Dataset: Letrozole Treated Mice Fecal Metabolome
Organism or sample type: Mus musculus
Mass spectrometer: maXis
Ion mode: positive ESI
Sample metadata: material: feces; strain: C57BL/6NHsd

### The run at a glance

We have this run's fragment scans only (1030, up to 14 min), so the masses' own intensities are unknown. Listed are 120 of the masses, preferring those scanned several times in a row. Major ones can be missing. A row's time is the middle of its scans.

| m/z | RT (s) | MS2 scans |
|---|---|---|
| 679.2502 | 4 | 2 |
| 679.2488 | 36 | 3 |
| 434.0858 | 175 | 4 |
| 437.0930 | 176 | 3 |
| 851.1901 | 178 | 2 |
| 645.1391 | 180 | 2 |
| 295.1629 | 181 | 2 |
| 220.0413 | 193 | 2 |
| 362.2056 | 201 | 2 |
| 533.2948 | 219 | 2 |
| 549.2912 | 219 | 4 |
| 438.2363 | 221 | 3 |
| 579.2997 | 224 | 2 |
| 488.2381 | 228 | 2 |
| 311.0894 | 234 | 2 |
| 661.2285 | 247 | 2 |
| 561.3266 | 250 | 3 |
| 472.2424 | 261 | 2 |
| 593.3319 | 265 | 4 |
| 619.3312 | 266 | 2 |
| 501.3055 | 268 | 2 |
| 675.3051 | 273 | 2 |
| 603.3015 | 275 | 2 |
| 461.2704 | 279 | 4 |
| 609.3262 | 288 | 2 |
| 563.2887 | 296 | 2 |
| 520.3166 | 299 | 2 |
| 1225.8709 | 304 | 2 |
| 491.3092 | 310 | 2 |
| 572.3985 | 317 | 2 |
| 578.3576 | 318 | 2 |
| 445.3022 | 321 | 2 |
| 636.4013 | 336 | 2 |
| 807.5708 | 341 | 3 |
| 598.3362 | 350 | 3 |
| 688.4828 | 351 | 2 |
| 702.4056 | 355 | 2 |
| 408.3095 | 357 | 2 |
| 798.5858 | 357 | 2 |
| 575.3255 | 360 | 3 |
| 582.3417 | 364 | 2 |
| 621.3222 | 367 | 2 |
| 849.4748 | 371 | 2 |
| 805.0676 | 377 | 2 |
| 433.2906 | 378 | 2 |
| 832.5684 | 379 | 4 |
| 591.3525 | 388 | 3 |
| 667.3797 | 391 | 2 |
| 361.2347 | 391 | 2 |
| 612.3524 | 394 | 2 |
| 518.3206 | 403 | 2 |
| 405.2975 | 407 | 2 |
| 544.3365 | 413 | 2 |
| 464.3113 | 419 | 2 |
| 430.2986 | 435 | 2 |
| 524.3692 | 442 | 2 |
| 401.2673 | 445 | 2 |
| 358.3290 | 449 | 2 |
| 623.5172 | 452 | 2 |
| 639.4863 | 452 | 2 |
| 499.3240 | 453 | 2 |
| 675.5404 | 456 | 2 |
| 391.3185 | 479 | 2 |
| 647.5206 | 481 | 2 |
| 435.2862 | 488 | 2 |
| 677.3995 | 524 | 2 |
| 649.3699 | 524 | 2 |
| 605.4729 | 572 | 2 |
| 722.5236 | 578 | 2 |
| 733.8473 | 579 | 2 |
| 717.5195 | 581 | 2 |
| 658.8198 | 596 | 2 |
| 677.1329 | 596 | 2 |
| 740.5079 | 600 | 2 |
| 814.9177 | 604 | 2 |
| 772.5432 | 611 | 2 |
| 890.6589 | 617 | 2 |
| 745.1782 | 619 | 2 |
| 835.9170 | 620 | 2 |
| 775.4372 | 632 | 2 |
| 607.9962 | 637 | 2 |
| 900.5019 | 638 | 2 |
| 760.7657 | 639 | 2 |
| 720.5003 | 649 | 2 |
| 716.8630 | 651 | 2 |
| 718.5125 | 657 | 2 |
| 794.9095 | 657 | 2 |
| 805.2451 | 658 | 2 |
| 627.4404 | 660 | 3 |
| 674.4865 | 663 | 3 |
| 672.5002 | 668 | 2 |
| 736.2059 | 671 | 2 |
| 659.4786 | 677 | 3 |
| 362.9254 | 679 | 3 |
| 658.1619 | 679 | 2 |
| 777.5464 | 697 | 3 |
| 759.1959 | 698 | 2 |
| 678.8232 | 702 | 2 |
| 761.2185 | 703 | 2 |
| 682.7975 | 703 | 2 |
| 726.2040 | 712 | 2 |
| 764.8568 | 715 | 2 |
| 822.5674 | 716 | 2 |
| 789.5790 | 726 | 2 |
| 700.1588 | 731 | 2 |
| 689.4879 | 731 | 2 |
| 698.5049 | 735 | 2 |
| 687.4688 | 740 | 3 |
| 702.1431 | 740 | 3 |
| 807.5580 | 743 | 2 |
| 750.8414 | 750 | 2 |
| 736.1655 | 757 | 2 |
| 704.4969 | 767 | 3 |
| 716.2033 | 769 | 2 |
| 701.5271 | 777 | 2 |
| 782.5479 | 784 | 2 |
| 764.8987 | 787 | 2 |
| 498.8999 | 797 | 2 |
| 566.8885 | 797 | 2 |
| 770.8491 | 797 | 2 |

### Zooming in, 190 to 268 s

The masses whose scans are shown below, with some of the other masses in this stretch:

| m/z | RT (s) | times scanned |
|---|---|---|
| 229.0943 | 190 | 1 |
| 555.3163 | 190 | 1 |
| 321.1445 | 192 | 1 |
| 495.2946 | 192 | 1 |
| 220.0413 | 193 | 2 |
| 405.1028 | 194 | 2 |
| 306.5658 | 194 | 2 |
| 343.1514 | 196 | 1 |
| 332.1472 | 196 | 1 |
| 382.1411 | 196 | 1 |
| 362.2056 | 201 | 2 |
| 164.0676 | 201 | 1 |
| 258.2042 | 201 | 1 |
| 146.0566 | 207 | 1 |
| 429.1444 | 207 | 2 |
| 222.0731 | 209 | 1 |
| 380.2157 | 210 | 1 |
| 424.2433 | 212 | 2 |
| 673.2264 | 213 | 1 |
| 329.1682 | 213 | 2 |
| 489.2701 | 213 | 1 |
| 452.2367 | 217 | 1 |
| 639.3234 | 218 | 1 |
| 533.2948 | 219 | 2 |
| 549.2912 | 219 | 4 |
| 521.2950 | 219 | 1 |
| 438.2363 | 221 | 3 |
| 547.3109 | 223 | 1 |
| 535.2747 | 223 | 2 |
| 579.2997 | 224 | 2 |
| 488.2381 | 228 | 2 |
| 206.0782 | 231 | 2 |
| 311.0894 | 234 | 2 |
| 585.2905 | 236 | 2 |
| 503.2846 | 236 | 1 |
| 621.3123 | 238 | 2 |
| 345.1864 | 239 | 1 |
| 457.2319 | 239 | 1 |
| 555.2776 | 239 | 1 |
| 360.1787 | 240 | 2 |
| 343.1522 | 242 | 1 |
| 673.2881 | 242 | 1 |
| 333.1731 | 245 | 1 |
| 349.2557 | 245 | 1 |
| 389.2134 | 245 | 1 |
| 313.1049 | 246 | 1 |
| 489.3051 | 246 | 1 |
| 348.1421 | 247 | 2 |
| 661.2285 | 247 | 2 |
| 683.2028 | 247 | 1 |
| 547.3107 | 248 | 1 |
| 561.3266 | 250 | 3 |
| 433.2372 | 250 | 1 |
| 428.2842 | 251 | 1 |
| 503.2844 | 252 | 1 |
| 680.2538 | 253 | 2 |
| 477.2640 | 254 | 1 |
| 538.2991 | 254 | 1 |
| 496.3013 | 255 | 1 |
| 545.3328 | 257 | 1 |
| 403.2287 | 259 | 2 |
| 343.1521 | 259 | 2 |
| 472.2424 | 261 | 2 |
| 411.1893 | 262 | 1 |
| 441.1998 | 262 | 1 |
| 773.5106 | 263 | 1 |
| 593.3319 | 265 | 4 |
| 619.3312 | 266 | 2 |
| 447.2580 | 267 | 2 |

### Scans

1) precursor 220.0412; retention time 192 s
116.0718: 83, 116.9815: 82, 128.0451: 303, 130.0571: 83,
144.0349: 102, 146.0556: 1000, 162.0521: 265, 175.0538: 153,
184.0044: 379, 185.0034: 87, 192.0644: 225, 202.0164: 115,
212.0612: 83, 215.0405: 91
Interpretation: Tentative composition C11H10NO2S+. This scan alone may not settle the call. Some main peaks are unassigned, so the spectrum may be mixed.

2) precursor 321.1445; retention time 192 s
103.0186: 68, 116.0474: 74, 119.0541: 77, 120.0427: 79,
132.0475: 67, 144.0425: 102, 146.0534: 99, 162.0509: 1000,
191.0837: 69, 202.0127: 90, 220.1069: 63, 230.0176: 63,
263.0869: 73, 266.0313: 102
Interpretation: Tentative composition C16H21N2O5+.
Peaks: 116.0474 C8H6N+; 120.0427 C7H6NO+; 144.0425 C9H6NO+; 191.0837 C15H11+; 263.0869 C14H15O5+ loss of C2H6N2

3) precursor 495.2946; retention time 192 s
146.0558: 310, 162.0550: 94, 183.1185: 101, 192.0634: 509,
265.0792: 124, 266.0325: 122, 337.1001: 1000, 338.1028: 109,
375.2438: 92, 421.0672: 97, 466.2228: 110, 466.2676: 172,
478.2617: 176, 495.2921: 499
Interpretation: C28H39N4O4+; most likely C28H38N4O4 as [M+H]+. No structure assigned. This scan alone may not settle the call.
Peaks: 192.0634 C10H10NO3+; 337.1001 C18H15N3O4+•; 466.2676 C27H36N3O4+ loss of CH3N; 478.2617 C28H36N3O4+ loss of NH3; 495.2921 C28H39N4O4+ precursor
Ranked candidates for C28H38N4O4 [M+H]+: O=C1CC2NCCCNCCCCN(CCCN1)C(=O)CCc1ccc(O)c(c1)Oc1ccc2cc1 (in silico) 0.11; O=C1CC2NCCCNCCCCN(CCCN1)C(=O)C(Cc1ccc(O)cc1)c1cc2ccc1O (in silico) 0.03; other 0.86

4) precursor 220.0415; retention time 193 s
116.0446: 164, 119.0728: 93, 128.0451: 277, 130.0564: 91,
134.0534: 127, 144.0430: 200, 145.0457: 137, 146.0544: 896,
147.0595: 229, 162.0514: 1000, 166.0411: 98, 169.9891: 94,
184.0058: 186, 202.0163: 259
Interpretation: Tentative composition C11H10NO2S+. This scan alone may not settle the call. Some main peaks are unassigned, so the spectrum may be mixed.

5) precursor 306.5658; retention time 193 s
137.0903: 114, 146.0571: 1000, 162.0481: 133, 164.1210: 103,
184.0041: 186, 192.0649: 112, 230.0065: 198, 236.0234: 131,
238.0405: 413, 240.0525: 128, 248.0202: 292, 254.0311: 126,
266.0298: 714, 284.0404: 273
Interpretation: No confident formula. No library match.

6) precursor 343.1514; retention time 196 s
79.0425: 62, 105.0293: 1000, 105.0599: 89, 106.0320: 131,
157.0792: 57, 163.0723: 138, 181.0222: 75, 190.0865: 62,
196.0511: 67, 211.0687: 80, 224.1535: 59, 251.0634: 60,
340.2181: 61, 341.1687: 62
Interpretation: The ion is C20H23O5+. This scan alone may not settle the call. Some main peaks are unassigned, so the spectrum may be mixed.

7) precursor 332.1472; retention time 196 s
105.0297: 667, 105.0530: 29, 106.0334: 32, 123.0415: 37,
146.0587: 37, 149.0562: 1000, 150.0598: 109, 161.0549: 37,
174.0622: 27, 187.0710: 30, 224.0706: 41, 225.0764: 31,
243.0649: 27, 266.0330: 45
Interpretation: Tentative composition C18H22NO5+. This ion alone may not settle the call. Some main peaks are unassigned, so the spectrum may be mixed.

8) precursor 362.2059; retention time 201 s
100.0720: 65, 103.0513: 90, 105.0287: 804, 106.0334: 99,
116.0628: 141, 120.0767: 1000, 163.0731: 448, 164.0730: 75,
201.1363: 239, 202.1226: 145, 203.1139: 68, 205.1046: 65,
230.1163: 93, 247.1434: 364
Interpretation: C19H28N3O4+; most likely C19H27N3O4 as [M+H]+. No structure assigned. This scan alone may not settle the call.
Peaks: 105.0287 C2H5N2O3+; 163.0731 C10H11O2+; 201.1363 C13H17N2+; 230.1163 C14H16NO2+

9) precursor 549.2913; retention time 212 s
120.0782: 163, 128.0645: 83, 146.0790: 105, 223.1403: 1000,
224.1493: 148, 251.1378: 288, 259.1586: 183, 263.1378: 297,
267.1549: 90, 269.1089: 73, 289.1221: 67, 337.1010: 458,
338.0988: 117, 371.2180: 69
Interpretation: C27H41N4O8+; most likely C27H40N4O8 as [M+H]+. No structure assigned. This scan alone may not settle the call.
Peaks: 146.0790 C6H12NO3+; 223.1403 C12H19N2O2+; 224.1493 C12H20N2O2+•; 251.1378 C13H19N2O3+; 263.1378 C14H19N2O3+; 269.1089 C12H17N2O5+; 337.1010 C15H17N2O7+

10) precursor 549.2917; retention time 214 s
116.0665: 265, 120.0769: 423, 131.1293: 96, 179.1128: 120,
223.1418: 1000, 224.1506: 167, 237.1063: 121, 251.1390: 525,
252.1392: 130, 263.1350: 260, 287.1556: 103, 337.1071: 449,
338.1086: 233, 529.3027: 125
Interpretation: C27H41N4O8+; most likely C27H40N4O8 as [M+H]+. No structure assigned. This scan alone may not settle the call.
Peaks: 179.1128 C5H15N4O3+; 223.1418 C12H19N2O2+; 224.1506 C12H20N2O2+•; 237.1063 C8H17N2O6+; 263.1350 C14H19N2O3+; 287.1556 C13H23N2O5+; 338.1086 C15H18N2O7+•

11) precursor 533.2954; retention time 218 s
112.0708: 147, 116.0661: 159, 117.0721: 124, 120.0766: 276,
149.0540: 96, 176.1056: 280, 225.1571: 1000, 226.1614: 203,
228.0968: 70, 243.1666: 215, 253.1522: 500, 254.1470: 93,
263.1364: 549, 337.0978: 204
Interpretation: C27H41N4O7+; most likely C27H40N4O7 as [M+H]+. No structure assigned. This scan alone may not settle the call.
Peaks: 149.0540 C4H9N2O4+; 176.1056 C11H14NO+; 225.1571 C12H21N2O2+; 243.1666 C12H23N2O3+; 253.1522 C13H21N2O3+; 254.1470 C12H20N3O3+; 263.1364 C14H19N2O3+; 337.0978 C15H17N2O7+

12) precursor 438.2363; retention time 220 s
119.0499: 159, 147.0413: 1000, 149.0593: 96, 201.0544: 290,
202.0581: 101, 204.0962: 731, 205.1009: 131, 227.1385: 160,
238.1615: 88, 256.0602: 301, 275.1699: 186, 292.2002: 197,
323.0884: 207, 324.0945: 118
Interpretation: Likely Dicoumaroyl Spermidine, O=C(C=Cc1ccc(O)cc1)NCCCCNCCCNC(=O)C=Cc1ccc(O)cc1 (C25H31N3O4, [M+H]+).
Peaks: 147.0413 C7H5N3O+•; 204.0962 C7H14N3O4+; 227.1385 C14H17N3+•; 324.0945 C17H14N3O4+
Ranked candidates for C25H31N3O4 [M+H]+: Dicoumaroyl Spermidine, O=C(C=Cc1ccc(O)cc1)NCCCCNCCCNC(=O)C=Cc1ccc(O)cc1 0.81; other 0.19

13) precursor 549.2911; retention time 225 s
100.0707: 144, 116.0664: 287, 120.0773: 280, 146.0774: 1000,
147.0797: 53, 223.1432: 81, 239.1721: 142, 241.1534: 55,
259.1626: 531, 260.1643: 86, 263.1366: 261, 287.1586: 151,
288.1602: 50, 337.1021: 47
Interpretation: Tentative composition C27H41N4O8+.
Peaks: 239.1721 C13H23N2O2+; 241.1534 C12H21N2O3+; 259.1626 C12H23N2O4+; 263.1366 C14H19N2O3+; 287.1586 C13H23N2O5+

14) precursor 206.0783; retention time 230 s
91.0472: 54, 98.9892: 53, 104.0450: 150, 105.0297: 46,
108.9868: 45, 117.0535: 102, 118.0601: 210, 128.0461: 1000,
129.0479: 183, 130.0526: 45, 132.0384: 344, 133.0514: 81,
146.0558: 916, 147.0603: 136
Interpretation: Precursor loses C2H4O2 to 146.0558. Low-mass fragments fit 117.0535 C5H9O3+. No confident formula. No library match.

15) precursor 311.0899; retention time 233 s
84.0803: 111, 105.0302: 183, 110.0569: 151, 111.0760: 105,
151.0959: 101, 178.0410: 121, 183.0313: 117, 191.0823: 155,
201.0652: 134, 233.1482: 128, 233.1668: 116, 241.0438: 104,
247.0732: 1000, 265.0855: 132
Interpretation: Precursor loses CH2O2 + H2O to 247.0732. Low-mass fragments fit 84.0803 C5H10N+. Formula candidates: C13H16ClN4O3+, score 0.12. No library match.

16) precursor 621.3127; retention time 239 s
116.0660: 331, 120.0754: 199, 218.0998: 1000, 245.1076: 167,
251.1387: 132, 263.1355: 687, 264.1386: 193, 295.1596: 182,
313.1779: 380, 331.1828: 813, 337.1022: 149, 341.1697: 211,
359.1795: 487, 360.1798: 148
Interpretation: C30H45N4O10+; most likely C30H44N4O10 as [M+H]+. No structure assigned.
Peaks: 120.0754 C3H10N3O2+; 218.0998 C9H16NO5+; 245.1076 C5H17N4O7+; 263.1355 C14H19N2O3+; 313.1779 C20H25O3+; 331.1828 C15H27N2O6+; 337.1022 C20H17O5+; 341.1697 C21H25O4+

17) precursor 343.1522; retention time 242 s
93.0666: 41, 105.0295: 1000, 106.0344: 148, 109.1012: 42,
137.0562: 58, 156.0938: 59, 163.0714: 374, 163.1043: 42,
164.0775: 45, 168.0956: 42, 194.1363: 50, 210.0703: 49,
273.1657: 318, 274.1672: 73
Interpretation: The ion is C20H23O5+. Some main peaks are unassigned, so the spectrum may be mixed.

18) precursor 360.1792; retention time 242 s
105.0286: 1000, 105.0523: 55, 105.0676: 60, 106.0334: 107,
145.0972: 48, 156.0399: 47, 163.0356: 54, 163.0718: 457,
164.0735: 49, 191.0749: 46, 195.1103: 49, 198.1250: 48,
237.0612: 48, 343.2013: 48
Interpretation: Tentative composition C20H26NO5+. This scan alone may not settle the call. Some main peaks are unassigned, so the spectrum may be mixed.

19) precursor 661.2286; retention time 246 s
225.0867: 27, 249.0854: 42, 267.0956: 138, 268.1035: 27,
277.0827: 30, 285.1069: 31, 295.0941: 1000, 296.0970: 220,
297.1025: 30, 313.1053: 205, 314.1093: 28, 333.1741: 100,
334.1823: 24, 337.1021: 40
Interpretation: Tentative composition C36H37O12+. This ion alone may not settle the call.
Peaks: 295.0941 C18H15O4+; 313.1053 C18H17O5+; 337.1021 C20H17O5+

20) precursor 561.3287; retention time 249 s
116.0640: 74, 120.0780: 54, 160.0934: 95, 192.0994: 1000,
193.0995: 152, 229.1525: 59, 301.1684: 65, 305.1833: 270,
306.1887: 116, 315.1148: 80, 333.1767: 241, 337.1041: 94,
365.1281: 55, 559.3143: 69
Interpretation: C29H45N4O7+; most likely C29H44N4O7 as [M+H]+. No structure assigned. This scan alone may not settle the call.
Peaks: 192.0994 C11H14NO2+; 193.0995 C15H13+; 229.1525 C11H21N2O3+; 305.1833 C17H25N2O3+; 315.1148 C13H19N2O7+; 333.1767 C18H25N2O4+; 365.1281 C17H21N2O7+

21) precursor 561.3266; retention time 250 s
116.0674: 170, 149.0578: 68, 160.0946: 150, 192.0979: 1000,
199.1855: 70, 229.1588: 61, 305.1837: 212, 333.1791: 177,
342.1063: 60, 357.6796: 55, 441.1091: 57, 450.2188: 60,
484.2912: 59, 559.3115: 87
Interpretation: C29H45N4O7+; most likely C29H44N4O7 as [M+H]+. No structure assigned. This scan alone may not settle the call.
Peaks: 149.0578 C9H9O2+; 160.0946 C7H14NO3+; 305.1837 C17H25N2O3+; 333.1791 C18H25N2O4+; 450.2188 C22H32N3O7+

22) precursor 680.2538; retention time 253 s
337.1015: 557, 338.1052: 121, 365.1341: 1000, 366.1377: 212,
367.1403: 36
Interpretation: Formula candidates: C32H42NO15+, score 0.42. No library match.

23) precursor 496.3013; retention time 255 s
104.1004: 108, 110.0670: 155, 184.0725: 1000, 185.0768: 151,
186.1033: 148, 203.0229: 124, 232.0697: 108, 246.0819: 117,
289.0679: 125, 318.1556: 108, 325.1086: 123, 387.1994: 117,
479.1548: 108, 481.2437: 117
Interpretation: Tentative composition C23H47NO8P+. Class: Glycerophospholipids.
Peaks: 232.0697 C9H15NO4P+

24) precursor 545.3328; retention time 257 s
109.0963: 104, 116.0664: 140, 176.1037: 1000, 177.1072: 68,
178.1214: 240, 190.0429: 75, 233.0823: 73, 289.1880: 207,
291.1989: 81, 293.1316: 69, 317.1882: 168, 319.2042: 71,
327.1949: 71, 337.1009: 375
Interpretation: C29H45N4O6+; most likely C29H44N4O6 as [M+H]+. No structure assigned. This scan alone may not settle the call.
Peaks: 176.1037 C9H12N4+•; 178.1214 C11H16NO+; 190.0429 C5H8N3O5+; 289.1880 C17H25N2O2+; 291.1989 C12H27N4O4+; 319.2042 C23H27O+

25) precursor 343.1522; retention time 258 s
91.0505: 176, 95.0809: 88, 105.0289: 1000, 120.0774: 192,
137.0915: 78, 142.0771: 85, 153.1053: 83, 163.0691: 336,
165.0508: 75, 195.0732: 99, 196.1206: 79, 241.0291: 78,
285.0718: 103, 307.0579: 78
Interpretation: The ion is C20H23O5+. Some main peaks are unassigned, so the spectrum may be mixed.

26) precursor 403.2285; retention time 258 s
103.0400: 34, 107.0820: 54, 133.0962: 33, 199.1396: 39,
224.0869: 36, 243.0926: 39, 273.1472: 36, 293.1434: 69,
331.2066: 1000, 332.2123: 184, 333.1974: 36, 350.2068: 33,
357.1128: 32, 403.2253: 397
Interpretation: C18H36NaO8+; most likely C18H36O8 as [M+Na]+. No structure assigned. This scan alone may not settle the call.
Ranked candidates for C18H36O8 [M+Na]+: CC(O)COC(C)COC(C)COC(C)COC(C)COCCC(=O)O 0.23; CCC(C)COCCOCCOCCOCCOCCOCCC(=O)O 0.09; other 0.68

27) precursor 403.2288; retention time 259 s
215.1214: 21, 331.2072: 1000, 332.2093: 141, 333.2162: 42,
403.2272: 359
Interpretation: C18H36NaO8+; most likely C18H36O8 as [M+Na]+. No structure assigned.

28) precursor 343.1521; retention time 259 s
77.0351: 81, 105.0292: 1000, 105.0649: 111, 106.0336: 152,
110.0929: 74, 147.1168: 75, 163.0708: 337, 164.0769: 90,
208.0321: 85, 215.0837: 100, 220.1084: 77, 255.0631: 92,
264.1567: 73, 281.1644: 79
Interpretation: The ion is C20H23O5+. Some main peaks are unassigned, so the spectrum may be mixed.

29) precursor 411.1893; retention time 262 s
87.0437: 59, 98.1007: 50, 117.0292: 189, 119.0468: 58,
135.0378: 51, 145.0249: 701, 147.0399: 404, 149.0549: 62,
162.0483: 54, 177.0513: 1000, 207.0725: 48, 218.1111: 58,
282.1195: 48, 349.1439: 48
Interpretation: Tentative composition C23H27N2O5+. This scan alone may not settle the call.

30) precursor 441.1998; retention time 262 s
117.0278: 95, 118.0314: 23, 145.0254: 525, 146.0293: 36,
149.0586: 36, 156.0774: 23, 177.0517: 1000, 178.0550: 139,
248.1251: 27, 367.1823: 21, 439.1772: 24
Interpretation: Likely Diferuloyl putrescine, COc1cc(C=CC(=O)NCCCCNC(=O)C=Cc2ccc(O)c(OC)c2)ccc1O (C24H28N2O6, [M+H]+). Class: Cinnamic acids and derivatives.
Peaks: 117.0278 C3H5N2O3+; 177.0517 C10H9O3+ feruloyl acylium
Ranked candidates for C24H28N2O6 [M+H]+: Diferuloyl putrescine, COc1cc(C=CC(=O)NCCCCNC(=O)C=Cc2ccc(O)c(OC)c2)ccc1O 0.80; other 0.20

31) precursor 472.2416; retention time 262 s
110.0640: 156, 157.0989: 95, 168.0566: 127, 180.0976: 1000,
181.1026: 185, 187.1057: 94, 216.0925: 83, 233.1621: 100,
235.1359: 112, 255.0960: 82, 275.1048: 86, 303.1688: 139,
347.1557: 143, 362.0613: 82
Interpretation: Low-mass fragments fit 157.0989 C12H13+. No confident formula. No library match.

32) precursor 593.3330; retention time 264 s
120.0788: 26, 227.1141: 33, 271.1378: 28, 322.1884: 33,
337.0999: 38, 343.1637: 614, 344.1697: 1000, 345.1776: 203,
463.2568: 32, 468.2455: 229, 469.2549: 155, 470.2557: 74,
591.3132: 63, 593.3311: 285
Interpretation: C33H45N4O6+; most likely C33H44N4O6 as [M+H]+. No structure assigned. Class: Tetrapyrroles and derivatives.
Peaks: 345.1776 C19H25N2O4+; 469.2549 C28H37O6+; 593.3311 C33H45N4O6+ precursor
Ranked candidates for C33H44N4O6 [M+H]+: CCC1=C(C)C(=O)NC1CC1=NC(=Cc2[nH]c(CC3NC(=O)C(CC)C3C)c(C)c2CCC(=O)O)C(CCC(=O)O)=C1C (in silico) 0.12; CCC=C(C)C(Cc1[nH]c(C=C2N=C(CC3NC(=O)C(C)=C3CC)C(C)=C2CCC(=O)O)c(CCC(=O)O)c1C)NC=O 0.04; other 0.84

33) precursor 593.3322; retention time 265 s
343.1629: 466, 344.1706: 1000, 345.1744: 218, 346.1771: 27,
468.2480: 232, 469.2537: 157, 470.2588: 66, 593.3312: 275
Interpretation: C33H45N4O6+; most likely C33H44N4O6 as [M+H]+. No structure assigned. Class: Tetrapyrroles and derivatives.
Peaks: 343.1629 C19H23N2O4+; 344.1706 C22H22N3O+; 468.2480 C31H34NO3+; 469.2537 C28H37O6+; 593.3312 C33H45N4O6+ precursor
Ranked candidates for C33H44N4O6 [M+H]+: CCC1=C(C)C(Cc2[nH]c(C=C3N=C(CC4NC(=O)C(C)C4CC)C(C)=C3CCC(=O)O)c(CCC(=O)O)c2C)NC1=O (in silico) 0.16; other 0.84

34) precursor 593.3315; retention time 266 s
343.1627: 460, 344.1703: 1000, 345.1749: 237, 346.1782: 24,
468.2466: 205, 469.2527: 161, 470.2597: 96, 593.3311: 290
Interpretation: C33H45N4O6+; most likely C33H44N4O6 as [M+H]+. No structure assigned. Class: Tetrapyrroles and derivatives.
Peaks: 343.1627 C19H23N2O4+; 344.1703 C22H22N3O+; 469.2527 C28H37O6+; 470.2597 C26H36N3O5+; 593.3311 C33H45N4O6+ precursor
Ranked candidates for C33H44N4O6 [M+H]+: CCC1=C(C)C(Cc2[nH]c(C=C3N=C(CC4NC(=O)C(C)C4CC)C(C)=C3CCC(=O)O)c(CCC(=O)O)c2C)NC1=O (in silico) 0.16; other 0.84

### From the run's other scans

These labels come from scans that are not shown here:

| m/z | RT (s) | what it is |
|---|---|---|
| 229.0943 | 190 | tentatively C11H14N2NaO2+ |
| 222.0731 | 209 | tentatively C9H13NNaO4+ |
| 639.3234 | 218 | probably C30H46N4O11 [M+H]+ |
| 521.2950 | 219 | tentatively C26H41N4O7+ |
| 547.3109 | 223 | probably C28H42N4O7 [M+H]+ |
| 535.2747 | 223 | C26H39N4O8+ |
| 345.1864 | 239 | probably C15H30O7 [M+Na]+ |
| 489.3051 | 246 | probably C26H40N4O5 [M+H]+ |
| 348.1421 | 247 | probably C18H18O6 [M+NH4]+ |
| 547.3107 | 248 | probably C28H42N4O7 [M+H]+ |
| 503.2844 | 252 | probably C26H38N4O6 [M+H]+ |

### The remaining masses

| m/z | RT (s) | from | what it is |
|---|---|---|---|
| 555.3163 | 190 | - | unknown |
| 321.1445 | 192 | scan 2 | tentatively C16H21N2O5+ |
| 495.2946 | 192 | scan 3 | probably C28H38N4O4 [M+H]+ |
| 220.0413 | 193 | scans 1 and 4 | tentatively C11H10NO2S+ (the spectrum may be mixed) |
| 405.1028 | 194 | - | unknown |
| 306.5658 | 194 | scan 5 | unknown |
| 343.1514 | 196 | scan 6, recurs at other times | probably C20H23O5+ (the spectrum may be mixed) (perhaps background, or a peak's tail) |
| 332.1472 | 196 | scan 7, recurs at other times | tentatively C18H22NO5+ (the spectrum may be mixed) (perhaps background, or a peak's tail) |
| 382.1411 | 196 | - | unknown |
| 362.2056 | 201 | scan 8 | probably C19H27N3O4 [M+H]+ |
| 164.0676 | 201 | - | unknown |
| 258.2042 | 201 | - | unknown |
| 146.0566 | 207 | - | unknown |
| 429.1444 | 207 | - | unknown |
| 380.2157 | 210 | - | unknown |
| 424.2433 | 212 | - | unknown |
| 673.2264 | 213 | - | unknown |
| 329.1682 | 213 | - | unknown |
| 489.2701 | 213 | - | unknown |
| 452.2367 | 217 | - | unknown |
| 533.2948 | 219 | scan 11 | probably C27H40N4O7 [M+H]+ |
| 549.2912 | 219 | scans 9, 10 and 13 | probably C27H40N4O8 [M+H]+ |
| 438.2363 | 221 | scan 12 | likely Dicoumaroyl Spermidine, C25H31N3O4 [M+H]+ |
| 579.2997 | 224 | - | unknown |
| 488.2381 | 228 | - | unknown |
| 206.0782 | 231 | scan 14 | unknown |
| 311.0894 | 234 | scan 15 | unknown |
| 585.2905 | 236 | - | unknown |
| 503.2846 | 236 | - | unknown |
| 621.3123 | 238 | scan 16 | probably C30H44N4O10 [M+H]+ |
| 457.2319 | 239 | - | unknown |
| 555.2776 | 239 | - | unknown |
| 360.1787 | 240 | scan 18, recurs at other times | tentatively C20H26NO5+ (the spectrum may be mixed) (perhaps background, or a peak's tail) |
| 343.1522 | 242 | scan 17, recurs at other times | probably C20H23O5+ (the spectrum may be mixed) (perhaps background, or a peak's tail) |
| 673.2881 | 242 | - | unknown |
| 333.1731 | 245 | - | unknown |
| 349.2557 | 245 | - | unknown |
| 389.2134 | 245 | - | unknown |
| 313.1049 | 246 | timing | probably [M+H-H2O]+ of the molecule that gives 348.1421 (C18H18O6) |
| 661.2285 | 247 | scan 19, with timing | probably [2M+H]+ of the molecule that gives 348.1421 (C18H18O6) |
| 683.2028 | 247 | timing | probably [2M+Na]+ of the molecule that gives 348.1421 (C18H18O6) |
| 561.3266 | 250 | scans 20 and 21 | probably C29H44N4O7 [M+H]+ |
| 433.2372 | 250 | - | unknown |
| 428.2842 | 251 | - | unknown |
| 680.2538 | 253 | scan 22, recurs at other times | unknown (perhaps background, or a peak's tail) |
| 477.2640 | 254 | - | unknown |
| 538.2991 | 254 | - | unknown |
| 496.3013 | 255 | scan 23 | tentatively C23H47NO8P+ |
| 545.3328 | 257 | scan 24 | probably C29H44N4O6 [M+H]+ |
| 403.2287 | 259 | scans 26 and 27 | probably C18H36O8 [M+Na]+ |
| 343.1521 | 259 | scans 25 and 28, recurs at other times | probably C20H23O5+ (the spectrum may be mixed) (perhaps background, or a peak's tail) |
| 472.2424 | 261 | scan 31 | unknown |
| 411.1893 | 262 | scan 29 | tentatively C23H27N2O5+ |
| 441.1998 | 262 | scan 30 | likely Diferuloyl putrescine, C24H28N2O6 [M+H]+ |
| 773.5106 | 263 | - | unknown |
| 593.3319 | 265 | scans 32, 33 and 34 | probably C33H44N4O6 [M+H]+ |
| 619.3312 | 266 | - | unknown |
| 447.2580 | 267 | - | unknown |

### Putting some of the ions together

- At 247 s, 4 masses probably come from one molecule, C18H18O6: 348.1421 [M+NH4]+, 313.1049 [M+H-H2O]+, 661.2285 [2M+H]+ and 683.2028 [2M+Na]+.